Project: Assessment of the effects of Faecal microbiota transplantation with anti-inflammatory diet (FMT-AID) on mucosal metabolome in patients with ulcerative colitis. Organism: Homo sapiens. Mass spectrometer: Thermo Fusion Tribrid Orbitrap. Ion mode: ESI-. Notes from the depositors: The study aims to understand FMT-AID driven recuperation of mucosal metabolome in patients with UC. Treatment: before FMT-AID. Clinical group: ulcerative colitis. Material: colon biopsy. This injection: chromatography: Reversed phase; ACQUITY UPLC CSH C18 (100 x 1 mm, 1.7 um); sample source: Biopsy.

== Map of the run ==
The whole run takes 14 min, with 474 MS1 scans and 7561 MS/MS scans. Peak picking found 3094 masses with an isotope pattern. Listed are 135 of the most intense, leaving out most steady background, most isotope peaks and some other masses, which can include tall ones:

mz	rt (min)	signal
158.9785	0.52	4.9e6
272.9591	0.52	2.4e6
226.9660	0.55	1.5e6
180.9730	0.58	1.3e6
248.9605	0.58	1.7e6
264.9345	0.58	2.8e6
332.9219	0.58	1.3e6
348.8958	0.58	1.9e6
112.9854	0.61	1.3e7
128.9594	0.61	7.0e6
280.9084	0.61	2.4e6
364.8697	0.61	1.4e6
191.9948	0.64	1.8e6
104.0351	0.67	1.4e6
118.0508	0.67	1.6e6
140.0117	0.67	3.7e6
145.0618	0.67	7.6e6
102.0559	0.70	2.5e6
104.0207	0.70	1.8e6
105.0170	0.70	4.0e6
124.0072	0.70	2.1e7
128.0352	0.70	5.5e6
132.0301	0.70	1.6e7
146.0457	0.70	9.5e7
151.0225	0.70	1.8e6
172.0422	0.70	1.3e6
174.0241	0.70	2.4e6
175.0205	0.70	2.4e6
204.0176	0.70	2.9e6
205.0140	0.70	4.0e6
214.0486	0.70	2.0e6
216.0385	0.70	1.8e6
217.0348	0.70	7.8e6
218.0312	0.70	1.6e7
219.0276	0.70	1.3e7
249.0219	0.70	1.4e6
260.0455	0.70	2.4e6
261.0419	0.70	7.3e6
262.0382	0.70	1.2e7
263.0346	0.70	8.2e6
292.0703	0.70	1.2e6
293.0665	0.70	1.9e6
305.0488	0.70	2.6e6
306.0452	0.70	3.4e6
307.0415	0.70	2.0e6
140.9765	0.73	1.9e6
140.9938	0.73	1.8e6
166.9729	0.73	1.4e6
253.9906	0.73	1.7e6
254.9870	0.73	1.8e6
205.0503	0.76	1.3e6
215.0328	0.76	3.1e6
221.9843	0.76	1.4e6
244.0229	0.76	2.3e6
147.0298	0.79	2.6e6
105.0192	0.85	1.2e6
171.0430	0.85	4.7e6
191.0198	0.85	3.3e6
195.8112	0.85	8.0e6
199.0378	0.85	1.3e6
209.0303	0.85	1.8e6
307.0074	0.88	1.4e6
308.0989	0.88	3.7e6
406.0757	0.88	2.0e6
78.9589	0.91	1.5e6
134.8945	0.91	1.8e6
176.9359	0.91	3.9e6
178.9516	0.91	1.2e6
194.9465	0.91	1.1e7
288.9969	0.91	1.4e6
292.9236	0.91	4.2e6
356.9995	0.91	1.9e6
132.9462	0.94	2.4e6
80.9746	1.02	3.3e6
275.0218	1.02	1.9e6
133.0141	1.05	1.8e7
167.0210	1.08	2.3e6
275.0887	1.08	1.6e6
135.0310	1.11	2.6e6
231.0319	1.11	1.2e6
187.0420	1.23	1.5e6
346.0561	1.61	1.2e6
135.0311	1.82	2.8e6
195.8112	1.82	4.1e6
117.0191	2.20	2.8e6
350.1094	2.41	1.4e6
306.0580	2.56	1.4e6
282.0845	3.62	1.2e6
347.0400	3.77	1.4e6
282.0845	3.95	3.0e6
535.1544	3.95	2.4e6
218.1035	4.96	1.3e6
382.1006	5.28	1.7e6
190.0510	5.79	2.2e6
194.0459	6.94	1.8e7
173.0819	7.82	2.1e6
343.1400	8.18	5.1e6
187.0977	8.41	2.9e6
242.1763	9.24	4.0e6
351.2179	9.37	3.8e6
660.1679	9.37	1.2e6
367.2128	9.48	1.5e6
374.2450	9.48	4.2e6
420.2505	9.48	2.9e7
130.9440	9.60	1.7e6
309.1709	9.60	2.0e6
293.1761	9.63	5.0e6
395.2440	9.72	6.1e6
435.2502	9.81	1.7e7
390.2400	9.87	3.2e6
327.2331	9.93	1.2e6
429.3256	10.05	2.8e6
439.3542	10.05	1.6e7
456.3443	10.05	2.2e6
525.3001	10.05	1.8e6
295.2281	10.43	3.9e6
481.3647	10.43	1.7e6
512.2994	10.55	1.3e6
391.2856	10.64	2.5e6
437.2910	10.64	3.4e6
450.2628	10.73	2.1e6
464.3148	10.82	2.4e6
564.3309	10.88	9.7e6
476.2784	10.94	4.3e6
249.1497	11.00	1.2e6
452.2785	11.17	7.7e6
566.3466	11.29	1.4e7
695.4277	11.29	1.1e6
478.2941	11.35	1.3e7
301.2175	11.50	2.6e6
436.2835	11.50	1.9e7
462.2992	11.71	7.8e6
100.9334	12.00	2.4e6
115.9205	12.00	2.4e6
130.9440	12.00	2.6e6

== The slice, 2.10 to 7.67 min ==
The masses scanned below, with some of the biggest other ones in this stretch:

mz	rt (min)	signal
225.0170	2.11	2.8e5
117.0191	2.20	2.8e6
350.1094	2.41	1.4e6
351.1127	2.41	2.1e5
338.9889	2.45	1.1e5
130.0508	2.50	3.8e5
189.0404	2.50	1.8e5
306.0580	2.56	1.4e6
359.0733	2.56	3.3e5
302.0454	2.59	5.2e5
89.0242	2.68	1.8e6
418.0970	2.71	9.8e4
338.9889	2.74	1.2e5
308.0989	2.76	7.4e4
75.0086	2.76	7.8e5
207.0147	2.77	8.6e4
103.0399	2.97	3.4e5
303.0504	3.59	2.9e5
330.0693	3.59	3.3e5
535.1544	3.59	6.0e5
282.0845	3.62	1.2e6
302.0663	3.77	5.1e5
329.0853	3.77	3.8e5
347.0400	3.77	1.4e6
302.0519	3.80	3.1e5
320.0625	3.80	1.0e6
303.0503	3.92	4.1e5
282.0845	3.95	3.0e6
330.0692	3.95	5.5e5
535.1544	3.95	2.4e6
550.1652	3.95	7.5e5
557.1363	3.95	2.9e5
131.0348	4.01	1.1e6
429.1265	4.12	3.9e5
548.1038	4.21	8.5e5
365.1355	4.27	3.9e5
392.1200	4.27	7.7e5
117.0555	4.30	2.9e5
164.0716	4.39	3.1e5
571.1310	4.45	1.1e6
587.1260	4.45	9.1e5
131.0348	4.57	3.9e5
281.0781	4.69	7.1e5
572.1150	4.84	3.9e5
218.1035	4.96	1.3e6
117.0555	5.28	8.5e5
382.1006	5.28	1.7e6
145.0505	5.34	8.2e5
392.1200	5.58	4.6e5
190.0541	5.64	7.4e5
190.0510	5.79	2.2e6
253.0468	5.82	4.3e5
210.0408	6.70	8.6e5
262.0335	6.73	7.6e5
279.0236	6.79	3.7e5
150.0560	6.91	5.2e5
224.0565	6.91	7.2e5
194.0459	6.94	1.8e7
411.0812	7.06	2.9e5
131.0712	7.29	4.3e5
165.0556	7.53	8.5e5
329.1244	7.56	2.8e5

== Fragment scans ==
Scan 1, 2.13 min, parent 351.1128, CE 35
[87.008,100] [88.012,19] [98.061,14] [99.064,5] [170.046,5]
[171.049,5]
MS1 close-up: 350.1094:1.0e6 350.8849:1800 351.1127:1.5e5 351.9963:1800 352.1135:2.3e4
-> Ion C13H20NO10-, likely [M-H]- of C13H21NO10; structure open. Estimated probability 0.90. Class: Organooxygen compounds. What was isolated is the M+1 isotope of that ion.

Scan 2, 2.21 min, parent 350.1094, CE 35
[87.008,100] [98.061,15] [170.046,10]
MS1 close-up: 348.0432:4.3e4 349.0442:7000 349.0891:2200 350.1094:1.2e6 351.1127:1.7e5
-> Ion C13H20NO10-, likely [M-H]- of C13H21NO10; structure open. Estimated probability 0.96. Class: Organooxygen compounds.
Peak formulas, by exact mass:
87.008 C3H3O3-
98.061 C5H8NO-
170.046 C7H8NO4-
Possible structures for C13H21NO10 [M-H]- (probability):
N-Acetyl-9-O-acetylneuraminic acid, CC(=O)NC1C(O)CC(O)(C(=O)O)OC1C(O)C(O)COC(C)=O, p=47%
7-O-Acetyl-N-acetylneuraminic acid, CC(=O)NC1C(O)CC(O)(C(=O)O)OC1C(OC(C)=O)C(O)CO, p=10%
CC(=O)NC(C(O)CC(=O)C(=O)O)C(O)C(O)C(O)COC(C)=O, p=5%
CC(=O)NC1C(O)CC(O)(C(=O)O)OC1C(O)C(CO)OC(C)=O, p=4%
CC(=O)NC1C(OC(C)=O)CC(O)(C(=O)O)OC1C(O)C(O)CO, p=3%
not listed, p=31%

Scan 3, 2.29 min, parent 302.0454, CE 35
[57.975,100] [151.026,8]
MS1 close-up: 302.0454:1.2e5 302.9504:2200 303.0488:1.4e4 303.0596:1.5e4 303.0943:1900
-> Formula C10H13N3O6S ([M-H]-), rings plus double bonds: 6. No structure assigned.
Peak formulas, by exact mass:
57.975 CNS-

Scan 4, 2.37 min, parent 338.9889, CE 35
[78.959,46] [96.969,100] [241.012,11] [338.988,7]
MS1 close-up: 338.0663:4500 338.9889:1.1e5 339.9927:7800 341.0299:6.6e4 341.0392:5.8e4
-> Ion C6H13O12P2-, likely [M-H]- of C6H14O12P2; structure open. Estimated probability 0.98. Class: Organooxygen compounds.
Peak formulas, by exact mass:
78.959 O3P-
96.969 H2O4P-
241.012 C6H10O8P- (H3PO4 lost)
338.988 C6H13O12P2- precursor

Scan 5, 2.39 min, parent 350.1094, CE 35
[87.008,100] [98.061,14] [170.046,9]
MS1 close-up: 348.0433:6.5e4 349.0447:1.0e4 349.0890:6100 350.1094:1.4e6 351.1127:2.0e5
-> Ion C13H20NO10-, likely [M-H]- of C13H21NO10; structure open. Estimated probability 0.96. Class: Organooxygen compounds.
Peak formulas, by exact mass:
87.008 C3H3O3-
98.061 C5H8NO-
170.046 C7H8NO4-
Possible structures for C13H21NO10 [M-H]- (probability):
N-Acetyl-9-O-acetylneuraminic acid, CC(=O)NC1C(O)CC(O)(C(=O)O)OC1C(O)C(O)COC(C)=O, p=47%
7-O-Acetyl-N-acetylneuraminic acid, CC(=O)NC1C(O)CC(O)(C(=O)O)OC1C(OC(C)=O)C(O)CO, p=10%
CC(=O)NC(C(O)CC(=O)C(=O)O)C(O)C(O)C(O)COC(C)=O, p=5%
CC(=O)NC1C(O)CC(O)(C(=O)O)OC1C(O)C(CO)OC(C)=O, p=4%
CC(=O)NC1C(OC(C)=O)CC(O)(C(=O)O)OC1C(O)C(O)CO, p=3%
not listed, p=31%

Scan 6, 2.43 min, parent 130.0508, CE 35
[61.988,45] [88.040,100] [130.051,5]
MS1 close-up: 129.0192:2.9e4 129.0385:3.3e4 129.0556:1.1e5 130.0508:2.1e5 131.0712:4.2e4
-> Ion formula C5H8NO3-; adduct and structure open. Estimated probability 0.92.
Peak formulas, by exact mass:
88.040 C3H6NO2- (C2H2O lost)
130.051 C5H8NO3- precursor

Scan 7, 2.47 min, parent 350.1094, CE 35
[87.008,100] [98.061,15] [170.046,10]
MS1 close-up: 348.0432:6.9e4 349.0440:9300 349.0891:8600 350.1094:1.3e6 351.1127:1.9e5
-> Ion C13H20NO10-, likely [M-H]- of C13H21NO10; structure open. Estimated probability 0.96. Class: Organooxygen compounds.
Peak formulas, by exact mass:
87.008 C3H3O3-
98.061 C5H8NO-
170.046 C7H8NO4-
Possible structures for C13H21NO10 [M-H]- (probability):
N-Acetyl-9-O-acetylneuraminic acid, CC(=O)NC1C(O)CC(O)(C(=O)O)OC1C(O)C(O)COC(C)=O, p=47%
7-O-Acetyl-N-acetylneuraminic acid, CC(=O)NC1C(O)CC(O)(C(=O)O)OC1C(OC(C)=O)C(O)CO, p=10%
CC(=O)NC(C(O)CC(=O)C(=O)O)C(O)C(O)C(O)COC(C)=O, p=5%
CC(=O)NC1C(O)CC(O)(C(=O)O)OC1C(O)C(CO)OC(C)=O, p=4%
CC(=O)NC1C(OC(C)=O)CC(O)(C(=O)O)OC1C(O)C(O)CO, p=3%
not listed, p=31%

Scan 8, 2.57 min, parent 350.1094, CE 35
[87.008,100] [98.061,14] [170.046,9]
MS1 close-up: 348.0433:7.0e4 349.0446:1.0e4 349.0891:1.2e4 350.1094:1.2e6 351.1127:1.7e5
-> Ion C13H20NO10-, likely [M-H]- of C13H21NO10; structure open. Estimated probability 0.96. Class: Organooxygen compounds.
Peak formulas, by exact mass:
87.008 C3H3O3-
98.061 C5H8NO-
170.046 C7H8NO4-
Possible structures for C13H21NO10 [M-H]- (probability):
N-Acetyl-9-O-acetylneuraminic acid, CC(=O)NC1C(O)CC(O)(C(=O)O)OC1C(O)C(O)COC(C)=O, p=47%
7-O-Acetyl-N-acetylneuraminic acid, CC(=O)NC1C(O)CC(O)(C(=O)O)OC1C(OC(C)=O)C(O)CO, p=10%
CC(=O)NC(C(O)CC(=O)C(=O)O)C(O)C(O)C(O)COC(C)=O, p=5%
CC(=O)NC1C(O)CC(O)(C(=O)O)OC1C(O)C(CO)OC(C)=O, p=4%
CC(=O)NC1C(OC(C)=O)CC(O)(C(=O)O)OC1C(O)C(O)CO, p=3%
not listed, p=31%

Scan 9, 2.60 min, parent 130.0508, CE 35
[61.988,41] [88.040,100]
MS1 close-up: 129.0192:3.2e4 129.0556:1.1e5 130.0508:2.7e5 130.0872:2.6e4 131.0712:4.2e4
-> Ion formula C5H8NO3-; adduct and structure open. Estimated probability 0.92.
Peak formulas, by exact mass:
88.040 C3H6NO2- (C2H2O lost)

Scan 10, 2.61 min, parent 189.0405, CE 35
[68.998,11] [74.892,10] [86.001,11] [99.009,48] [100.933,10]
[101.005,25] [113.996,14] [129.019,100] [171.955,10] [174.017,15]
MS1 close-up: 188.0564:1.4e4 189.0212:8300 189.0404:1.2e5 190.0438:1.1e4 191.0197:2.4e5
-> Ion formula C7H9O6-; adduct and structure open. Estimated probability 0.99.
Peak formulas, by exact mass:
68.998 C3HO2-
99.009 C4H3O3- (C3H6O3 lost)
113.996 C4H2O4-•
129.019 C5H5O4- (C2H4O2 lost)
174.017 C6H6O6-•

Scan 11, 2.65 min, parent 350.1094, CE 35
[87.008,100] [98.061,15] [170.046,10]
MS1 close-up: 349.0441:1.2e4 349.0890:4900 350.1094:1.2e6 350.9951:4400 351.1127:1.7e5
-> Ion C13H20NO10-, likely [M-H]- of C13H21NO10; structure open. Estimated probability 0.96. Class: Organooxygen compounds.
Peak formulas, by exact mass:
87.008 C3H3O3-
98.061 C5H8NO-
170.046 C7H8NO4-
Possible structures for C13H21NO10 [M-H]- (probability):
N-Acetyl-9-O-acetylneuraminic acid, CC(=O)NC1C(O)CC(O)(C(=O)O)OC1C(O)C(O)COC(C)=O, p=47%
7-O-Acetyl-N-acetylneuraminic acid, CC(=O)NC1C(O)CC(O)(C(=O)O)OC1C(OC(C)=O)C(O)CO, p=10%
CC(=O)NC(C(O)CC(=O)C(=O)O)C(O)C(O)C(O)COC(C)=O, p=5%
CC(=O)NC1C(O)CC(O)(C(=O)O)OC1C(O)C(CO)OC(C)=O, p=4%
CC(=O)NC1C(OC(C)=O)CC(O)(C(=O)O)OC1C(O)C(O)CO, p=3%
not listed, p=31%

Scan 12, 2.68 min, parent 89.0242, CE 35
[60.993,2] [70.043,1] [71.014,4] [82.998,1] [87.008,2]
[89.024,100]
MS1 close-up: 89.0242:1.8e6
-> Ion formula C3H5O3-; adduct and structure open. Estimated probability 0.96.
Peak formulas, by exact mass:
60.993 CHO3- (C2H4 lost)
71.014 C3H3O2- (H2O lost)
89.024 C3H5O3- precursor

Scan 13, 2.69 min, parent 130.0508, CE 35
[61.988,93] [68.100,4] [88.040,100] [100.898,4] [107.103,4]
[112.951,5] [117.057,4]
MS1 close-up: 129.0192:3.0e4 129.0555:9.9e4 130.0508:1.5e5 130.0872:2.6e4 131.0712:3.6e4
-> Ion formula C5H8NO3-; adduct and structure open. Estimated probability 0.97.
Peak formulas, by exact mass:
88.040 C3H6NO2- (C2H2O lost)

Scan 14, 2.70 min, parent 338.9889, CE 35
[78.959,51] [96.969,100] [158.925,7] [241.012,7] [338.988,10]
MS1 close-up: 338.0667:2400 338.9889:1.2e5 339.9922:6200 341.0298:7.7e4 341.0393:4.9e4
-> Ion C6H13O12P2-, likely [M-H]- of C6H14O12P2; structure open. Estimated probability 0.99. Class: Organooxygen compounds.
Peak formulas, by exact mass:
78.959 O3P-
96.969 H2O4P-
241.012 C6H10O8P- (H3PO4 lost)
338.988 C6H13O12P2- precursor

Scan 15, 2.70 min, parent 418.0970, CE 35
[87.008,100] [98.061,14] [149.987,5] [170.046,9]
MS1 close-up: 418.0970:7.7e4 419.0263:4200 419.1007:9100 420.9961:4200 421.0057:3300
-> Ion C14H21NNaO12-, likely [M-H+HCOONa]- of C13H21NO10; structure open. Estimated probability 0.82. Class: Organooxygen compounds. This ion alone may not settle the call.
Peak formulas, by exact mass:
87.008 C3H3O3-
98.061 C5H8NO-
170.046 C7H8NO4-

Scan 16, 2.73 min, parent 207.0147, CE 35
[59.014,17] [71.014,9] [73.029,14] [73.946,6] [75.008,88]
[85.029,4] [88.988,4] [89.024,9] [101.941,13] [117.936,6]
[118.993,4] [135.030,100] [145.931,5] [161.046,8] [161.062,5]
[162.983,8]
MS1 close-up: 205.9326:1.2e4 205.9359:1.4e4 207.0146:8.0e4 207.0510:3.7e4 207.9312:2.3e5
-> Ion formula C6H7O8-; adduct and structure open. Estimated probability 1.00.
Peak formulas, by exact mass:
59.014 C2H3O2-
71.014 C3H3O2-
73.029 C3H5O2-
75.008 C2H3O3-
85.029 C4H5O2-
88.988 C2HO4-
89.024 C3H5O3-
135.030 C4H7O5- (C2O3 lost)

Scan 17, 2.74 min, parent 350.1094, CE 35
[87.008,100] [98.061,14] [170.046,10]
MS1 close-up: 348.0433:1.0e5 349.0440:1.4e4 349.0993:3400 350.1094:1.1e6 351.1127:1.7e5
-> Ion C13H20NO10-, likely [M-H]- of C13H21NO10; structure open. Estimated probability 0.96. Class: Organooxygen compounds.
Peak formulas, by exact mass:
87.008 C3H3O3-
98.061 C5H8NO-
170.046 C7H8NO4-
Possible structures for C13H21NO10 [M-H]- (probability):
N-Acetyl-9-O-acetylneuraminic acid, CC(=O)NC1C(O)CC(O)(C(=O)O)OC1C(O)C(O)COC(C)=O, p=47%
7-O-Acetyl-N-acetylneuraminic acid, CC(=O)NC1C(O)CC(O)(C(=O)O)OC1C(OC(C)=O)C(O)CO, p=10%
CC(=O)NC(C(O)CC(=O)C(=O)O)C(O)C(O)C(O)COC(C)=O, p=5%
CC(=O)NC1C(O)CC(O)(C(=O)O)OC1C(O)C(CO)OC(C)=O, p=4%
CC(=O)NC1C(OC(C)=O)CC(O)(C(=O)O)OC1C(O)C(O)CO, p=3%
not listed, p=31%

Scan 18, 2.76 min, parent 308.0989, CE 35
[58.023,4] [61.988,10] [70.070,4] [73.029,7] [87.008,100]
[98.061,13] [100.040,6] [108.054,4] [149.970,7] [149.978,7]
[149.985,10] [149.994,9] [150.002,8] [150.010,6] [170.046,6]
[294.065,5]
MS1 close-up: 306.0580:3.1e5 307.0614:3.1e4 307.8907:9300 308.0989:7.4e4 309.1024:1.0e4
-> Ion formula C11H18NO9-; adduct and structure open. Estimated probability 1.00. Class: Organooxygen compounds.
Peak formulas, by exact mass:
73.029 C3H5O2-
87.008 C3H3O3-
98.061 C5H8NO-
100.040 C4H6NO2-
170.046 C7H8NO4-

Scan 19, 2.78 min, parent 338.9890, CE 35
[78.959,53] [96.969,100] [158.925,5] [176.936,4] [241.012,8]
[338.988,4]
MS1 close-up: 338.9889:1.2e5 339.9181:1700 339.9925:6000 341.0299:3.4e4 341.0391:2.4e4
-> Ion C6H13O12P2-, likely [M-H]- of C6H14O12P2; structure open. Estimated probability 0.99. Class: Organooxygen compounds.
Peak formulas, by exact mass:
78.959 O3P-
96.969 H2O4P-
241.012 C6H10O8P- (H3PO4 lost)
338.988 C6H13O12P2- precursor

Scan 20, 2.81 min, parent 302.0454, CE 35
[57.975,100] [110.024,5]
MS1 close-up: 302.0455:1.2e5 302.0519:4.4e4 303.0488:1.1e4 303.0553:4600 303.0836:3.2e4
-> Ion formula probably C10H12N3O6S-. Estimated probability 0.67.
Peak formulas, by exact mass:
57.975 CNS-
110.024 C5H4NO2-

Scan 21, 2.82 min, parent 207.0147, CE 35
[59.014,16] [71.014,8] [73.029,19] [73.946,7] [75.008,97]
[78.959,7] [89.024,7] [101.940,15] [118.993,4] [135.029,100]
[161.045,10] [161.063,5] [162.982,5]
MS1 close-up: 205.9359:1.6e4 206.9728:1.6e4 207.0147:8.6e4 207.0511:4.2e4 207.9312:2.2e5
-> Ion formula C6H7O8-; adduct and structure open. Estimated probability 1.00.
Peak formulas, by exact mass:
59.014 C2H3O2-
71.014 C3H3O2-
73.029 C3H5O2-
75.008 C2H3O3-
89.024 C3H5O3-
135.029 C4H7O5- (C2O3 lost)

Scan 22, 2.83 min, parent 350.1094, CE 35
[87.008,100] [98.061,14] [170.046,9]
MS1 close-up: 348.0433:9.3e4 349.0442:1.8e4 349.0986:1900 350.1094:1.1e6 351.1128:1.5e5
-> Ion C13H20NO10-, likely [M-H]- of C13H21NO10; structure open. Estimated probability 0.96. Class: Organooxygen compounds.
Peak formulas, by exact mass:
87.008 C3H3O3-
98.061 C5H8NO-
170.046 C7H8NO4-
Possible structures for C13H21NO10 [M-H]- (probability):
N-Acetyl-9-O-acetylneuraminic acid, CC(=O)NC1C(O)CC(O)(C(=O)O)OC1C(O)C(O)COC(C)=O, p=47%
7-O-Acetyl-N-acetylneuraminic acid, CC(=O)NC1C(O)CC(O)(C(=O)O)OC1C(OC(C)=O)C(O)CO, p=10%
CC(=O)NC(C(O)CC(=O)C(=O)O)C(O)C(O)C(O)COC(C)=O, p=5%
CC(=O)NC1C(O)CC(O)(C(=O)O)OC1C(O)C(CO)OC(C)=O, p=4%
CC(=O)NC1C(OC(C)=O)CC(O)(C(=O)O)OC1C(O)C(O)CO, p=3%
not listed, p=31%

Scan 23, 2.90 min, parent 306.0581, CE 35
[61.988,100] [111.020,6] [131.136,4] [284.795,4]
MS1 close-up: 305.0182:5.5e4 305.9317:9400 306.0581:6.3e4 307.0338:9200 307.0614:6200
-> Precursor ion composition C9H12N3O9-; no structure assigned.
Peak formulas, by exact mass:
111.020 C4H3N2O2-

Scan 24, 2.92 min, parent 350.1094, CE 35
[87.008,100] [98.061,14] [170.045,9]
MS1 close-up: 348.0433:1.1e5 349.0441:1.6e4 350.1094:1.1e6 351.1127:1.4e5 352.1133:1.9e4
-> Ion C13H20NO10-, likely [M-H]- of C13H21NO10; structure open. Estimated probability 0.96. Class: Organooxygen compounds.
Peak formulas, by exact mass:
87.008 C3H3O3-
98.061 C5H8NO-
170.045 C7H8NO4-
Possible structures for C13H21NO10 [M-H]- (probability):
N-Acetyl-9-O-acetylneuraminic acid, CC(=O)NC1C(O)CC(O)(C(=O)O)OC1C(O)C(O)COC(C)=O, p=47%
7-O-Acetyl-N-acetylneuraminic acid, CC(=O)NC1C(O)CC(O)(C(=O)O)OC1C(OC(C)=O)C(O)CO, p=10%
CC(=O)NC(C(O)CC(=O)C(=O)O)C(O)C(O)C(O)COC(C)=O, p=5%
CC(=O)NC1C(O)CC(O)(C(=O)O)OC1C(O)C(CO)OC(C)=O, p=4%
CC(=O)NC1C(OC(C)=O)CC(O)(C(=O)O)OC1C(O)C(O)CO, p=3%
not listed, p=31%

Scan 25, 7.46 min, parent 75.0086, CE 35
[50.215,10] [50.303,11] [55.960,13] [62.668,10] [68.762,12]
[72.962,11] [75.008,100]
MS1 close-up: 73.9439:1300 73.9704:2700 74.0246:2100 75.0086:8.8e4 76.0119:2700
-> Ion formula C2H3O3-; adduct and structure open. A better scan would help confirm this.

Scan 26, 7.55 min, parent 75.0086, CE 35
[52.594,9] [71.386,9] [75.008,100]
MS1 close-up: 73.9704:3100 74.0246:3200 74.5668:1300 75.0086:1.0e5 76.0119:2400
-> Ion formula C2H3O3-; adduct and structure open. A better scan would help confirm this.

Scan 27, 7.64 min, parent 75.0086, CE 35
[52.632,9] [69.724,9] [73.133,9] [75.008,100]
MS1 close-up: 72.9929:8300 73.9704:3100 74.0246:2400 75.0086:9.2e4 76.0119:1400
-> Ion formula C2H3O3-; adduct and structure open. A better scan would help confirm this.

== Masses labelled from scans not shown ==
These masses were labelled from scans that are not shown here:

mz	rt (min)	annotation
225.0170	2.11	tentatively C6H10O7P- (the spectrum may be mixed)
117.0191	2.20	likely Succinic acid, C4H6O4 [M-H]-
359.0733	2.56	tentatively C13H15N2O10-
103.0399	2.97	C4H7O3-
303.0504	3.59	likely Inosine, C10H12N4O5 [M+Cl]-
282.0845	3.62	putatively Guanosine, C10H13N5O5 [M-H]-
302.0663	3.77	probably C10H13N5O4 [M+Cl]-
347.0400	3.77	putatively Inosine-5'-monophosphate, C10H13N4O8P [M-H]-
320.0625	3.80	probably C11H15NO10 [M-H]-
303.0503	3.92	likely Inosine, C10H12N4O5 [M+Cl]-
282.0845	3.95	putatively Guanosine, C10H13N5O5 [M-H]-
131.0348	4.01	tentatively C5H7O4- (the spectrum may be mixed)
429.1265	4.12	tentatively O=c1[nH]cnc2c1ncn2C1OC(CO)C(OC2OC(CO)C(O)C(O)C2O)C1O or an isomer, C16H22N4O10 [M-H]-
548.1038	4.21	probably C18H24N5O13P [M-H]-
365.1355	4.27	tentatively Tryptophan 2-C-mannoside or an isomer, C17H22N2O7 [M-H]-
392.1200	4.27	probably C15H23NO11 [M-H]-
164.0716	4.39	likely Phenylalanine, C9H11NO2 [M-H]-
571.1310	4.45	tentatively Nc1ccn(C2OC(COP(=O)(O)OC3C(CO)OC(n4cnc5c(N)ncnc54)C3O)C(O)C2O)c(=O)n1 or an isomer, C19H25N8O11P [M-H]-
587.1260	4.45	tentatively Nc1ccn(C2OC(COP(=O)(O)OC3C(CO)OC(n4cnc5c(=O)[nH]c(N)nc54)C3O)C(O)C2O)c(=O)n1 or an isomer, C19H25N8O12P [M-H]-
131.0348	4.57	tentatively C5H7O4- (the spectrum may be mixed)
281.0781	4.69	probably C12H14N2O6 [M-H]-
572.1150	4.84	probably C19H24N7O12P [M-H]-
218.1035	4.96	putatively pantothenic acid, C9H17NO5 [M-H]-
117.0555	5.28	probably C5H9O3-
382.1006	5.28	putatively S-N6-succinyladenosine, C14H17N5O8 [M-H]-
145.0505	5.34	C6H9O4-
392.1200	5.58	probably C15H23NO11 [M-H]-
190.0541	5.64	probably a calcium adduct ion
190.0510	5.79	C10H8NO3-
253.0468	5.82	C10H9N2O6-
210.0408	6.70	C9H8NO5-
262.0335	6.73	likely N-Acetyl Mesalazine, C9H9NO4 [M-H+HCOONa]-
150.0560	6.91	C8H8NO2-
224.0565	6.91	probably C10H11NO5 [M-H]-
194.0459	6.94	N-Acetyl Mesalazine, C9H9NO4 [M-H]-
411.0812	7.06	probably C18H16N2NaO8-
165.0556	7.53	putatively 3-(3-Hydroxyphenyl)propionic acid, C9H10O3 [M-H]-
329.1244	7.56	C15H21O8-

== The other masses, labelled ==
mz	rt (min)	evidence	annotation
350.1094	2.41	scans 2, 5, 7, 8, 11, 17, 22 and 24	probably C13H21NO10 [M-H]-
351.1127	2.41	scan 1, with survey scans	probably an isotope peak of 350.1094
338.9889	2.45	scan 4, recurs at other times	probably C6H14O12P2 [M-H]- (perhaps background, or a peak's tail)
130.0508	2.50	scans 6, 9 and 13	C5H8NO3-
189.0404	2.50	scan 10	C7H9O6-
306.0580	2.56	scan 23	C9H12N3O9-
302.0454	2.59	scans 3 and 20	probably C10H13N3O6S [M-H]-
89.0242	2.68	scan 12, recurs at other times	C3H5O3- (perhaps background, or a peak's tail)
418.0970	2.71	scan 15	probably C13H21NO10 [M-H+HCOONa]-
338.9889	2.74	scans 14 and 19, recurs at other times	probably C6H14O12P2 [M-H]- (perhaps background, or a peak's tail)
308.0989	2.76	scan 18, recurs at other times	C11H18NO9- (perhaps background, or a peak's tail)
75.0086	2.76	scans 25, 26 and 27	probably C2H3O3-
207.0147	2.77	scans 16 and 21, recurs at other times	C6H7O8- (perhaps background, or a peak's tail)
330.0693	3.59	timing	probably [M+NO3]- of the molecule that gives 303.0504 (likely Inosine)
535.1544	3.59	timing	probably [2M-H]- of the molecule that gives 303.0504 (likely Inosine)
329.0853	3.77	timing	probably [M+NO3]- of the molecule that gives 302.0663 (C10H13N5O4)
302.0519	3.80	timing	probably [M-H-H2O]- of the molecule that gives 320.0625 (C11H15NO10)
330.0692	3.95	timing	probably [M+NO3]- of the molecule that gives 303.0503 (likely Inosine)
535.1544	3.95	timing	probably [2M-H]- of the molecule that gives 303.0503 (likely Inosine)
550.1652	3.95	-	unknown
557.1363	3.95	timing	probably [2M+Na-2H]- of the molecule that gives 303.0503 (likely Inosine)
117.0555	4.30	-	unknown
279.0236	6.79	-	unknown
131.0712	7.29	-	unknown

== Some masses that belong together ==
- At 3.59 min, 3 masses probably come from one molecule, likely Inosine (C10H12N4O5): 303.0504 [M+Cl]-, 330.0693 [M+NO3]- and 535.1544 [2M-H]-.
- At 3.77 min, 2 masses probably come from one molecule, C10H13N5O4: 302.0663 [M+Cl]- and 329.0853 [M+NO3]-.
- At 3.80 min, 2 masses probably come from one molecule, C11H15NO10: 320.0625 [M-H]- and 302.0519 [M-H-H2O]-.
- At 3.92 min, 4 masses probably come from one molecule, likely Inosine (C10H12N4O5): 303.0503 [M+Cl]-, 330.0692 [M+NO3]-, 535.1544 [2M-H]- and 557.1363 [2M+Na-2H]-.